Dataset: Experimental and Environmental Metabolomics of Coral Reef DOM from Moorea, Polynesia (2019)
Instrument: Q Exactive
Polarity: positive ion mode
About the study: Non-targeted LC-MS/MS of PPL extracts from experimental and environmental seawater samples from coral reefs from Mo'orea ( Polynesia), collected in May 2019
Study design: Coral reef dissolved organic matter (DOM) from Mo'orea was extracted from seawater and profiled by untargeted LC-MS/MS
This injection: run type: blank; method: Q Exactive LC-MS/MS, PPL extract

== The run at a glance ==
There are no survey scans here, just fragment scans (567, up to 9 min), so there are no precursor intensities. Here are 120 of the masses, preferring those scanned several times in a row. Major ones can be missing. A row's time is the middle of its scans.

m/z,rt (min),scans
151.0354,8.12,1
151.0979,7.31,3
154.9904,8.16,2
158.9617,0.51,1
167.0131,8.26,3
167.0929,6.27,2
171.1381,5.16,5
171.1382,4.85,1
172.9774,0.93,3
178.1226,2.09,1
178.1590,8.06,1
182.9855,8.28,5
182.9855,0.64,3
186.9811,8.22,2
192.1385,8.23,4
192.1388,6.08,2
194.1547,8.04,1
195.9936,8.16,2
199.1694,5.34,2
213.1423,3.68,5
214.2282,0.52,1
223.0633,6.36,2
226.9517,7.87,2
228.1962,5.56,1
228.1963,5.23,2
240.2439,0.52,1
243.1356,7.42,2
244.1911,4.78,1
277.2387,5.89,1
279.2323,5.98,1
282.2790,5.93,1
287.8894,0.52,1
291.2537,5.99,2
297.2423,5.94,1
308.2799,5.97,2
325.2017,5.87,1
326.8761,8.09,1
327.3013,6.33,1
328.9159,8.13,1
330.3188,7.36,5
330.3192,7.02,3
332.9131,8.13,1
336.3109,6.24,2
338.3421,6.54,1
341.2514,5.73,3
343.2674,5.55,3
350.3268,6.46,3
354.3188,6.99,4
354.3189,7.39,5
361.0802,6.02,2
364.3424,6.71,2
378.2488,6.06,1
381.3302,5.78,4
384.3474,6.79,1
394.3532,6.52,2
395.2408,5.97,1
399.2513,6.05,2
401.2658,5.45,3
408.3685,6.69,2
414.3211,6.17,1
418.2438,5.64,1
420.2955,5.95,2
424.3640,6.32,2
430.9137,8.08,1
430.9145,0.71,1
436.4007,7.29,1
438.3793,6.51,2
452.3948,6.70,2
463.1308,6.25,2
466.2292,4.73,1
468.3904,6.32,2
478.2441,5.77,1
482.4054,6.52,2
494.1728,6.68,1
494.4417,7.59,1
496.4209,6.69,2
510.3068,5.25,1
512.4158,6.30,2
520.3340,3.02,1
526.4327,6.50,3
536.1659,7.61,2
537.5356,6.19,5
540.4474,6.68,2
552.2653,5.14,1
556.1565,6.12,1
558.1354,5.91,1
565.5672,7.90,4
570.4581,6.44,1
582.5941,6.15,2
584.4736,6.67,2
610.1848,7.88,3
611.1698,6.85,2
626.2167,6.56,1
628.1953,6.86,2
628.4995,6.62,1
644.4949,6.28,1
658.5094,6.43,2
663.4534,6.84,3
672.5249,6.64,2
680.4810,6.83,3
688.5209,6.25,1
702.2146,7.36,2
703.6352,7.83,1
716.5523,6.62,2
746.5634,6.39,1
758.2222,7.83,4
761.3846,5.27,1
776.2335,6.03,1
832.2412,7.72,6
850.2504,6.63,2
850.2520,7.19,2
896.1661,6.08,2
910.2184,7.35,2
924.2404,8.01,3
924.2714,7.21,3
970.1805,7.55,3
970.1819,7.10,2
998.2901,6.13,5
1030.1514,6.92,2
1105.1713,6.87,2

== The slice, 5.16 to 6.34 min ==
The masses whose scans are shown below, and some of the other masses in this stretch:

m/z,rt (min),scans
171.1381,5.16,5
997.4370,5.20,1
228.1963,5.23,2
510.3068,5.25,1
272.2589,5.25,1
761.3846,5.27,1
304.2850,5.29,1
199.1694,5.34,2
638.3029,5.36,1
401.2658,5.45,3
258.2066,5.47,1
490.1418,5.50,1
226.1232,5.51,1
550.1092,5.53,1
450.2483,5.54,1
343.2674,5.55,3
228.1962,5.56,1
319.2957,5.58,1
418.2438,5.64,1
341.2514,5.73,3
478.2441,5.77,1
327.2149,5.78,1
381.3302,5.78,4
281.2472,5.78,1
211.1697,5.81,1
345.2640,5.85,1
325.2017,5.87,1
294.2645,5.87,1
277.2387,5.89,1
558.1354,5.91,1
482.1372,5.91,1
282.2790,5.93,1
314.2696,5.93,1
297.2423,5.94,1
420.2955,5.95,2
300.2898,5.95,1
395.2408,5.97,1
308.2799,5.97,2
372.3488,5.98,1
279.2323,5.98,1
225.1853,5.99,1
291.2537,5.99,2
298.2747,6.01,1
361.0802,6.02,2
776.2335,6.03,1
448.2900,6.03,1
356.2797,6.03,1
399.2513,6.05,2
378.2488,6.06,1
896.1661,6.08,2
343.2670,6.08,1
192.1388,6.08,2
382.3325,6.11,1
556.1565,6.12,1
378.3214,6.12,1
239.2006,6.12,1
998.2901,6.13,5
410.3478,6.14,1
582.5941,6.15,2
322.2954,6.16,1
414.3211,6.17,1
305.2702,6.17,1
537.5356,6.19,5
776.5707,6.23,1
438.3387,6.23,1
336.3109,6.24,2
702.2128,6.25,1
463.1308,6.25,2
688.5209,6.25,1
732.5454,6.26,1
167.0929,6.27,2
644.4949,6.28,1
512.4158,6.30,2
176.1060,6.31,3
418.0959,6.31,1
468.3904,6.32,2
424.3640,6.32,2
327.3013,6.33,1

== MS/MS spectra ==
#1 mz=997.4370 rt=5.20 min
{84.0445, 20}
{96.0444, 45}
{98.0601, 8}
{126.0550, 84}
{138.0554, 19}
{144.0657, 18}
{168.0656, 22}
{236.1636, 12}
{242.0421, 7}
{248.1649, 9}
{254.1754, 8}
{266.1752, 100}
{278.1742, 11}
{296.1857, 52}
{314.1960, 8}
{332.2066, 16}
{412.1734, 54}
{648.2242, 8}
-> Fragments with one fitting formula: 144.0657 C6H10NO3+, 138.0554 C7H8NO2+, 126.0550 C6H8NO2+, 96.0444 C5H6NO+, 84.0445 C4H6NO+. Possible markers: 84.0445 (glutamate or glutamine fragment).

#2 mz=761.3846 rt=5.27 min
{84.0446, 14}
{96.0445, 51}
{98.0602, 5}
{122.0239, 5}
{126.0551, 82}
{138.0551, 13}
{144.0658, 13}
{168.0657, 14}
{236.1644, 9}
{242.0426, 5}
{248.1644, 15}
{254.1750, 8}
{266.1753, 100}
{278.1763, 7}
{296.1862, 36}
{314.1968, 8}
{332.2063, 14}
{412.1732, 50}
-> Fragments with one fitting formula: 168.0657 C8H10NO3+, 138.0551 C7H8NO2+, 126.0551 C6H8NO2+, 96.0445 C5H6NO+, 84.0446 C4H6NO+.

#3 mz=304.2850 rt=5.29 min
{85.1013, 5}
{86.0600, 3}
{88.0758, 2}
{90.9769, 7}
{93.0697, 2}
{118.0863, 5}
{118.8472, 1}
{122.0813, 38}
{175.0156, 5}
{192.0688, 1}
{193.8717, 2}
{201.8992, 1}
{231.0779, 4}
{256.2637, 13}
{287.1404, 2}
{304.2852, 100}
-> [M+H]+ of C17H37NO3; a weak lead is N,N-bis(2-hydroxyethyl)tridecan-1-amine oxide, CCCCCCCCCCCCC[N+]([O-])(CCO)CCO or something close to it. Confidence 0.62. Class: Organonitrogen compounds.

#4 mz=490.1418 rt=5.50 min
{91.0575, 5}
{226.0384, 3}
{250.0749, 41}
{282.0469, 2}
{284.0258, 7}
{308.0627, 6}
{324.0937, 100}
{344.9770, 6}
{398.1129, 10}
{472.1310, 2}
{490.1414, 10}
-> Formula candidates: C17H32NO11S2+ 0.16.

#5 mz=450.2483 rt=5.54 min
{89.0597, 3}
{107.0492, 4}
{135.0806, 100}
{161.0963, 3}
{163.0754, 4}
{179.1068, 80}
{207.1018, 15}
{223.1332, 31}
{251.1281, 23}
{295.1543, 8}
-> Ion C24H36NO7+, likely [M+NH4]+ of C24H32O7; structure open. Confidence 0.95. Class: Benzene and substituted derivatives.

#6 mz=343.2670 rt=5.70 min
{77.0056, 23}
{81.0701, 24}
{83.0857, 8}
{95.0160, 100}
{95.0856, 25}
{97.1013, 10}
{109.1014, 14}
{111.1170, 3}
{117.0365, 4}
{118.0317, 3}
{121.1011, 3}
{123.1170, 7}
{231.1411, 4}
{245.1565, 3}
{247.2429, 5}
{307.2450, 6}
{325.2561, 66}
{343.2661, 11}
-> Best ion formula, uncertain: C20H39O2S+. Confidence 0.76.

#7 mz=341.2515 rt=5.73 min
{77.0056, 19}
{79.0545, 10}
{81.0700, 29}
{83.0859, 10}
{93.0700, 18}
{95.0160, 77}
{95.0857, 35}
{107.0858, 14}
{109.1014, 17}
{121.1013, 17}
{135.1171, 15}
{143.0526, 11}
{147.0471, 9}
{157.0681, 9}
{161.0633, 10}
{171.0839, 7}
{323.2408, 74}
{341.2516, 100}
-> Level 4: C20H37O2S+.

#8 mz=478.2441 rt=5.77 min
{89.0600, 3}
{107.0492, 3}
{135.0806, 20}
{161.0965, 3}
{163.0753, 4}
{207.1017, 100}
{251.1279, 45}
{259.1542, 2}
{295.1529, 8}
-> Best ion formula, uncertain: C25H36NO8+. Confidence 0.86.

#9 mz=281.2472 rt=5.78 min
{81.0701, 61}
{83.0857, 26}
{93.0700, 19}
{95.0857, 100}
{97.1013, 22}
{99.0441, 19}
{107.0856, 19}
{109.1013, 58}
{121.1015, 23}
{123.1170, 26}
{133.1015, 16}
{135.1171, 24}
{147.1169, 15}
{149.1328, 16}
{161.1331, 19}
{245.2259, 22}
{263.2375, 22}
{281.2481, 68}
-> The ion is C18H33O2+. Confidence 1.00.

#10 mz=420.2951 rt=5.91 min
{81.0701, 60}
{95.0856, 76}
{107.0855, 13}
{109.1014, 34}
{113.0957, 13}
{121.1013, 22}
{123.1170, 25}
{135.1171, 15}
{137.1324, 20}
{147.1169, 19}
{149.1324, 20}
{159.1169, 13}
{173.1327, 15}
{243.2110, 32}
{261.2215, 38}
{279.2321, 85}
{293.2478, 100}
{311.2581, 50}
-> Ion C21H42NO7+, likely [M+NH4]+ of C21H38O7; structure open. Confidence 0.90.

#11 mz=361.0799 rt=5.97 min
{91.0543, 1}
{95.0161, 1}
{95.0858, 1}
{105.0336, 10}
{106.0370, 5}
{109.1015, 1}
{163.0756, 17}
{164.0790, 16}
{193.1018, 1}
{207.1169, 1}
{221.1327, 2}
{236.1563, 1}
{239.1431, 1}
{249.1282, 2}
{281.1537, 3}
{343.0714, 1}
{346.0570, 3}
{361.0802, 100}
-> Fragments with one fitting formula: 95.0858 C7H11+, 91.0543 C7H7+. Formula candidates: C13H18N2O8P+ 0.55; C18H14N2NaO5+ 0.19. Top candidate: [M+H]+ of C13H17N2O8P.

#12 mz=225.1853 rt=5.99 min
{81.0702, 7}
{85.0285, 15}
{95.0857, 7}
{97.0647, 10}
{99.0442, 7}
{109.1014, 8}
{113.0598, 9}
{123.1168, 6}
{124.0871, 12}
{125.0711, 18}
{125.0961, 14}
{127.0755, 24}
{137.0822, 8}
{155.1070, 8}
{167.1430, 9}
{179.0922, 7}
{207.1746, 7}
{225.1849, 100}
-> The ion is C14H25O2+. Confidence 1.00.

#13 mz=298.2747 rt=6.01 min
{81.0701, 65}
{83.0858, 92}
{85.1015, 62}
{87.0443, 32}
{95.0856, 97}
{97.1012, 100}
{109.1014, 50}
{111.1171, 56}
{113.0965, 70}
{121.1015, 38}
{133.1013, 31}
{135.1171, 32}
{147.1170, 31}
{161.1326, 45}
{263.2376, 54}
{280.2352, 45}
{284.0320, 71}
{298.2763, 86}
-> Mass differences fit H2O + NH3 to 263.2376. Fragments with one fitting formula: 113.0965 C7H13O+, 97.1012 C7H13+, 95.0856 C7H11+, 83.0858 C6H11+, 81.0701 C6H9+. Formula candidates: C18H36NO2+ 0.85. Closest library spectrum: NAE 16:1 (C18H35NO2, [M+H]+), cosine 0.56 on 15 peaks; too weak to name it.

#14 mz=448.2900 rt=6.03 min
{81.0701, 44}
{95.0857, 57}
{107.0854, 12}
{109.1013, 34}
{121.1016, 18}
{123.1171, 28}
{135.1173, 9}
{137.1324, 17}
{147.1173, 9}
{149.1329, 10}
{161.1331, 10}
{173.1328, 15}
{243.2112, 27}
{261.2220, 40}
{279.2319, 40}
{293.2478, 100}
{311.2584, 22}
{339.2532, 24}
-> Ion C22H42NO8+, likely [M+NH4]+ of C22H38O8; structure open. Confidence 0.95. Class: Fatty Acyls.

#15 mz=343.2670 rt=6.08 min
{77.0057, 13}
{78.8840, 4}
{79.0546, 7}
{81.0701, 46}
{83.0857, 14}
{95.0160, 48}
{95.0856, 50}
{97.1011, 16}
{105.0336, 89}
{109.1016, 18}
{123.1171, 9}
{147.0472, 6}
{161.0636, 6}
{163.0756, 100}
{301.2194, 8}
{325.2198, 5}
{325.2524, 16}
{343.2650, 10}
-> Best ion formula, uncertain: C20H39O2S+. A better scan would help confirm this. Confidence 0.73.

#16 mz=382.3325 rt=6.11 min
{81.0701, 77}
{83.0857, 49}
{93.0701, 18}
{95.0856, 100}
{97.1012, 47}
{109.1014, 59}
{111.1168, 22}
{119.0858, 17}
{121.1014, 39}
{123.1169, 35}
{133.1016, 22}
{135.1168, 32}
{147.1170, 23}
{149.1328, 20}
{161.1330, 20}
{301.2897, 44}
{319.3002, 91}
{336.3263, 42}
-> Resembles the [M+H]+ spectrum of FA 22:2 amide of glycine (m/z 394.3316); the precursor differs by -C. Likely C23H43NO3, observed as [M+H]+. The link is tentative.

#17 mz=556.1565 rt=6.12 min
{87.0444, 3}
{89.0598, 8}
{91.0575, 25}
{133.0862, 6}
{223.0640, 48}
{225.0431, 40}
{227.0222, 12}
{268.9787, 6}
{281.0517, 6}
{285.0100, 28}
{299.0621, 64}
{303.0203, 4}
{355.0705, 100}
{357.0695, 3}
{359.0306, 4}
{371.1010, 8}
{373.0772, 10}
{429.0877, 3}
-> Likely siloxane background ion. Confidence 0.95.

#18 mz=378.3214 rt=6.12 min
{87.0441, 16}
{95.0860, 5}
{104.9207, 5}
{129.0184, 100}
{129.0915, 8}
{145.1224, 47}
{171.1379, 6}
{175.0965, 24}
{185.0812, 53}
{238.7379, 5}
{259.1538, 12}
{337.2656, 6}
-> The ion is C20H44NO5+. A better scan would help confirm this.

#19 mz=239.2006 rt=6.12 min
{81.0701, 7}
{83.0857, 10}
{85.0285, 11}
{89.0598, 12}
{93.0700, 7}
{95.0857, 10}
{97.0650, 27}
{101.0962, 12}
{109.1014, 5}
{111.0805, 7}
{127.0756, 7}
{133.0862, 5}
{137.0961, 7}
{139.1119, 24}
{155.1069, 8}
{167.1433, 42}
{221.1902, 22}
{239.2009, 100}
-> The ion is C15H27O2+. Confidence 1.00.

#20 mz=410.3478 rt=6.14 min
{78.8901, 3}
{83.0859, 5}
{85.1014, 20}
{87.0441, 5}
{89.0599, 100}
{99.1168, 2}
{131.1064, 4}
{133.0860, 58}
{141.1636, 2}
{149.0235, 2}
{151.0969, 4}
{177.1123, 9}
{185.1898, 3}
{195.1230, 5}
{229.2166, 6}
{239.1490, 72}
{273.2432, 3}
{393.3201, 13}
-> Mass differences fit NH3 to 393.3201. [M+NH4]+ of C21H44O6; a weak lead is 2-[2-[2-[2-(2-undecoxyethoxy)ethoxy]ethoxy]ethoxy]ethanol, CCCCCCCCCCCOCCOCCOCCOCCOCCO or something close to it. Confidence 0.66. Class: Organooxygen compounds.

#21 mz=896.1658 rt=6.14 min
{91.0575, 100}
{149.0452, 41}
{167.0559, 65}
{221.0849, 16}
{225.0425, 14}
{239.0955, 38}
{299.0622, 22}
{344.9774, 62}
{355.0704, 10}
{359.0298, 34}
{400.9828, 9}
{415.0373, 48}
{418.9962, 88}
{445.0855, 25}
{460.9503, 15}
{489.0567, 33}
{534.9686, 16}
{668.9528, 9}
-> Likely siloxane background ion. A better scan would help confirm this. Confidence 0.93.

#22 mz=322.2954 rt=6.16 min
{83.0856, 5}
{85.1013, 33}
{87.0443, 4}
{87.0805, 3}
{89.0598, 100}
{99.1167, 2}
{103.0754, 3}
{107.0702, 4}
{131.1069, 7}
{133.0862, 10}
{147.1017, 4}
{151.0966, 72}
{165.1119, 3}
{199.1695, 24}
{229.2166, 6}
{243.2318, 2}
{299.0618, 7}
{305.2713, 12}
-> [M+NH4]+ of C17H36O4; a weak lead is 2-[2-(2-undecoxyethoxy)ethoxy]ethanol, CCCCCCCCCCCOCCOCCOCCO or something close to it. Confidence 0.67.

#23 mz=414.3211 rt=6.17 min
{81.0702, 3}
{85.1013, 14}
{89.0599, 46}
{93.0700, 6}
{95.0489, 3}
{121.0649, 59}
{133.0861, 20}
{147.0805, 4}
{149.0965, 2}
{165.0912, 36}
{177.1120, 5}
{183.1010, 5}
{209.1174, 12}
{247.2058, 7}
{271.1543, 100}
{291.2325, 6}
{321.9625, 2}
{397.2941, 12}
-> Mass differences fit NH3 to 397.2941. Ion C23H44NO5+, likely [M+NH4]+ of C23H40O5; structure open. Confidence 1.00.

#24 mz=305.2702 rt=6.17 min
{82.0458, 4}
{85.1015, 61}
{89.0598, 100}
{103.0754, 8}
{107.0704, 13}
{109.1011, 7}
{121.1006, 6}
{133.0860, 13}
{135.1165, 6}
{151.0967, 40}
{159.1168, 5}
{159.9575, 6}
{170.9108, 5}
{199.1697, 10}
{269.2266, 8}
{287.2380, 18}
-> [M+H]+ of C17H36O4; a weak lead is 2-[2-(2-undecoxyethoxy)ethoxy]ethanol, CCCCCCCCCCCOCCOCCOCCO or something close to it. Confidence 0.69. Class: Organooxygen compounds.

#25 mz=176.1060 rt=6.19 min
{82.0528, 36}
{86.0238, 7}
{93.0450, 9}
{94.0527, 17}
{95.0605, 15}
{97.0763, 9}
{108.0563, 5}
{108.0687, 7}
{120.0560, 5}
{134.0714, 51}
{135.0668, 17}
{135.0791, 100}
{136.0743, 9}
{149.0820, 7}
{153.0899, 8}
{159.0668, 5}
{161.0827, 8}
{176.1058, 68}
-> Fragments with one fitting formula: 135.0668 C6H7N4+, 134.0714 C7H8N3+.

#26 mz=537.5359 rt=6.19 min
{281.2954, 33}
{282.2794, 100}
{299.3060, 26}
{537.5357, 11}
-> Likely N-[2-(hexadecanoylamino)ethyl]hexadecanamide, CCCCCCCCCCCCCCCC(=O)NCCNC(=O)CCCCCCCCCCCCCCC or a close isomer (C34H68N2O2, [M+H]+). Confidence 0.73. Class: Fatty Acyls.

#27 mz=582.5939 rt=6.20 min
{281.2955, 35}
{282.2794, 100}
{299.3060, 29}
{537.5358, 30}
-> Mass differences fit C2H7N to 537.5358. [M+NH4]+ of C36H72N2O2; a weak lead is N-[2-(hexadecanoylamino)ethyl]octadecanamide, CCCCCCCCCCCCCCCCCC(=O)NCCNC(=O)CCCCCCCCCCCCCCC or something close to it. Confidence 0.65.

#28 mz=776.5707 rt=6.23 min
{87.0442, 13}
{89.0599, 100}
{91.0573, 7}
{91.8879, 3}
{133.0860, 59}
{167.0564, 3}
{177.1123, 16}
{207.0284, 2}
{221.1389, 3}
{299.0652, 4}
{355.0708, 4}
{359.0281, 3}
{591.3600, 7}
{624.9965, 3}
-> Best ion formula, uncertain: C38H82NO14+. Confidence 0.50.
Structure candidates for C38H78O14 [M+NH4]+, most likely first:
- CCCCCCCCCCCCOCCOCCOCCOCCOCCOCCOCCOCCOCCOCCOCCOCCOCCO (42%)
- other (58%)

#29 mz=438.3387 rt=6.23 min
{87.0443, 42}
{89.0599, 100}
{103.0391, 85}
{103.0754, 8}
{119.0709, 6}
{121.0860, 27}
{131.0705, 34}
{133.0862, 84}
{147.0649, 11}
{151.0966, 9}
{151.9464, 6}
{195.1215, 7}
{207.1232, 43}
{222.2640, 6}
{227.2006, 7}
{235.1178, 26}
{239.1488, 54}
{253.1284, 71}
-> Fragments with one fitting formula: 133.0862 C6H13O3+, 131.0705 C6H11O3+, 103.0391 C4H7O3+, 89.0599 C4H9O2+, 87.0443 C4H7O2+. Possible markers: 133.0862 (polyethylene glycol unit), 89.0599 (polyethylene glycol unit).

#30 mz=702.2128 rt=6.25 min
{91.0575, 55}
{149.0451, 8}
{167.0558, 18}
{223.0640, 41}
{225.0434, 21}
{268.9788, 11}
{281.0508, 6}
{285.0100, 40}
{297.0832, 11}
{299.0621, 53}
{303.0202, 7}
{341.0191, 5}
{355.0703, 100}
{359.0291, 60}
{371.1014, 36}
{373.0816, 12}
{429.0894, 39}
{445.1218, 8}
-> Likely siloxane background ion. Confidence 0.95.

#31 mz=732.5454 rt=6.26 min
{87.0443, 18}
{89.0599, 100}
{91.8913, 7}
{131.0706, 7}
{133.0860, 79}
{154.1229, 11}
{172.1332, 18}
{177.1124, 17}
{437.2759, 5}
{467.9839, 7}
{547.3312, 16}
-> [M+NH4]+ of C36H74O13; a weak lead is CCCCCCCCCCCCOCCOCCOCCOCCOCCOCCOCCOCCOCCOCCOCCOCCO or something close to it. Confidence 0.56.

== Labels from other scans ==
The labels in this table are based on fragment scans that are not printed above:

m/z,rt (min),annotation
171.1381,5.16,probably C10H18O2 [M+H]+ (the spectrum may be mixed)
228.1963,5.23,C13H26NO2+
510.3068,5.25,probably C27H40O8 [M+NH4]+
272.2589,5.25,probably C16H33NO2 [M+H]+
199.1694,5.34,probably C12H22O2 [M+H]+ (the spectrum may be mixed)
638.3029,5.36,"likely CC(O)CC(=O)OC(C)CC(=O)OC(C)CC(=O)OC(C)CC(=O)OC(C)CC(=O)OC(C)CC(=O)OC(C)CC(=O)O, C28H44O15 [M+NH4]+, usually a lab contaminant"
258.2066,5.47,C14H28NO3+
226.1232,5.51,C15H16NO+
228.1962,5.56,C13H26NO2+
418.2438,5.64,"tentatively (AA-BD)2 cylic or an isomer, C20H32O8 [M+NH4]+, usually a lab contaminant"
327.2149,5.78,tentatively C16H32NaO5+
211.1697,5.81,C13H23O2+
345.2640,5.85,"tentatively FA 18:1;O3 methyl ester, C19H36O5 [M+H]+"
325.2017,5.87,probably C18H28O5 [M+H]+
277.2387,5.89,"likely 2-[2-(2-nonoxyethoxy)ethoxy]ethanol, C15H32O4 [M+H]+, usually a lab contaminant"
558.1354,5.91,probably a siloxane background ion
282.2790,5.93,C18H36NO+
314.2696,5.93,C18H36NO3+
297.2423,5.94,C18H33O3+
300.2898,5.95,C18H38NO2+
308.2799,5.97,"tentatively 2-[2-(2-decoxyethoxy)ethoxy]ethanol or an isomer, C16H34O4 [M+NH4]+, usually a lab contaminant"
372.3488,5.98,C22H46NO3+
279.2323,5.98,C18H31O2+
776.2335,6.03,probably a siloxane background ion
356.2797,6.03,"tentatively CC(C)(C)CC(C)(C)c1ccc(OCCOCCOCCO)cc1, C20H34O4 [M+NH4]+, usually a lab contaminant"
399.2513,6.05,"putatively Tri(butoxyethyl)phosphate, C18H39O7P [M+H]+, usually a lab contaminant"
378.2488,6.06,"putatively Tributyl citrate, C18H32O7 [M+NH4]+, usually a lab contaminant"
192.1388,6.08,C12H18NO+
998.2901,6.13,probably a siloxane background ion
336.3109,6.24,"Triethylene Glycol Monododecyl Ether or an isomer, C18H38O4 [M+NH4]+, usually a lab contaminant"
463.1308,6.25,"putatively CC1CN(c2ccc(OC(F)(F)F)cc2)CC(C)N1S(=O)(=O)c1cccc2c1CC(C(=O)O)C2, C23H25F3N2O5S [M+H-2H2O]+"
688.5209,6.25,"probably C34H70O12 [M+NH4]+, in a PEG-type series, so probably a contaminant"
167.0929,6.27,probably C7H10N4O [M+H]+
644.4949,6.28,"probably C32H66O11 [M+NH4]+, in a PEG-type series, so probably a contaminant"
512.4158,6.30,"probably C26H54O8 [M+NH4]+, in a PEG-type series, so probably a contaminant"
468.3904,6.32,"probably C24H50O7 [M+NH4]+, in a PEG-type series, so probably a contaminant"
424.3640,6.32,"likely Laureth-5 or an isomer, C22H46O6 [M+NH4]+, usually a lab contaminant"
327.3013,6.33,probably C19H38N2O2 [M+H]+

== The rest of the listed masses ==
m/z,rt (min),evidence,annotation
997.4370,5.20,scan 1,unassigned
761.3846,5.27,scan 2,unassigned
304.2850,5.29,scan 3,"tentatively N,N-bis(2-hydroxyethyl)tridecan-1-amine oxide or an isomer, C17H37NO3 [M+H]+, usually a lab contaminant"
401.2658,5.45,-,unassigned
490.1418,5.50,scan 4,unassigned
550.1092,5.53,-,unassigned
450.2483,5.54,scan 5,probably C24H32O7 [M+NH4]+
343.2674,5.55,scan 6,tentatively C20H39O2S+
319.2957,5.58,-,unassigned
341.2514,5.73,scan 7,C20H37O2S+
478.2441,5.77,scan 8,tentatively C25H36NO8+
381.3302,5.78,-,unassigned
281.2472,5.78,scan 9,C18H33O2+
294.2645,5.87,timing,"probably [M+NH4]+ of the molecule that gives 277.2387 (likely 2-[2-(2-nonoxyethoxy)ethoxy]ethanol), usually a lab contaminant"
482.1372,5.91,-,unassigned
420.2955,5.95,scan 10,probably C21H38O7 [M+NH4]+
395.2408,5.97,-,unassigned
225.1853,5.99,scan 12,C14H25O2+
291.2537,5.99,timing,"probably [M+H]+ of the molecule that gives 308.2799 (tentatively 2-[2-(2-decoxyethoxy)ethoxy]ethanol or an isomer), usually a lab contaminant"
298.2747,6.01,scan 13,unassigned
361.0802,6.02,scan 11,unassigned
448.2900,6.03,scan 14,probably C22H38O8 [M+NH4]+
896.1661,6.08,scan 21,probably a siloxane background ion
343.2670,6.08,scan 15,tentatively C20H39O2S+
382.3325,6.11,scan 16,probably C23H43NO3 [M+H]+
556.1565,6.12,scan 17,probably a siloxane background ion
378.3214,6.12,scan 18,probably C20H44NO5+
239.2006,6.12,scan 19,C15H27O2+
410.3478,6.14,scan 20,"tentatively 2-[2-[2-[2-(2-undecoxyethoxy)ethoxy]ethoxy]ethoxy]ethanol or an isomer, C21H44O6 [M+NH4]+, usually a lab contaminant"
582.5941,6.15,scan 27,"tentatively N-[2-(hexadecanoylamino)ethyl]octadecanamide or an isomer, C36H72N2O2 [M+NH4]+, usually a lab contaminant"
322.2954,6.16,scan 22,"tentatively 2-[2-(2-undecoxyethoxy)ethoxy]ethanol or an isomer, C17H36O4 [M+NH4]+, usually a lab contaminant"
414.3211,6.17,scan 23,probably C23H40O5 [M+NH4]+
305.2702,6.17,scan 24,"tentatively 2-[2-(2-undecoxyethoxy)ethoxy]ethanol or an isomer, C17H36O4 [M+H]+, usually a lab contaminant"
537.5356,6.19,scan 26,"likely N-[2-(hexadecanoylamino)ethyl]hexadecanamide or an isomer, C34H68N2O2 [M+H]+, usually a lab contaminant"
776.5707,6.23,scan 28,"tentatively C38H82NO14+, in a PEG-type series, so probably a contaminant"
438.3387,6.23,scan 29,unassigned
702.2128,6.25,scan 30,probably a siloxane background ion
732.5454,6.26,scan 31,"tentatively CCCCCCCCCCCCOCCOCCOCCOCCOCCOCCOCCOCCOCCOCCOCCOCCO or an isomer, C36H74O13 [M+NH4]+, usually a lab contaminant"
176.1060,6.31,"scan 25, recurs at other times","unassigned (perhaps background, or a peak's tail)"
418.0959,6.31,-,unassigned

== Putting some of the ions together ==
- At 5.89 min, 2 masses probably come from one molecule, likely 2-[2-(2-nonoxyethoxy)ethoxy]ethanol (C15H32O4), usually a lab contaminant: 277.2387 [M+H]+ and 294.2645 [M+NH4]+.
- At 5.97 min, 2 masses probably come from one molecule, tentatively 2-[2-(2-decoxyethoxy)ethoxy]ethanol or an isomer (C16H34O4), usually a lab contaminant: 308.2799 [M+NH4]+ and 291.2537 [M+H]+.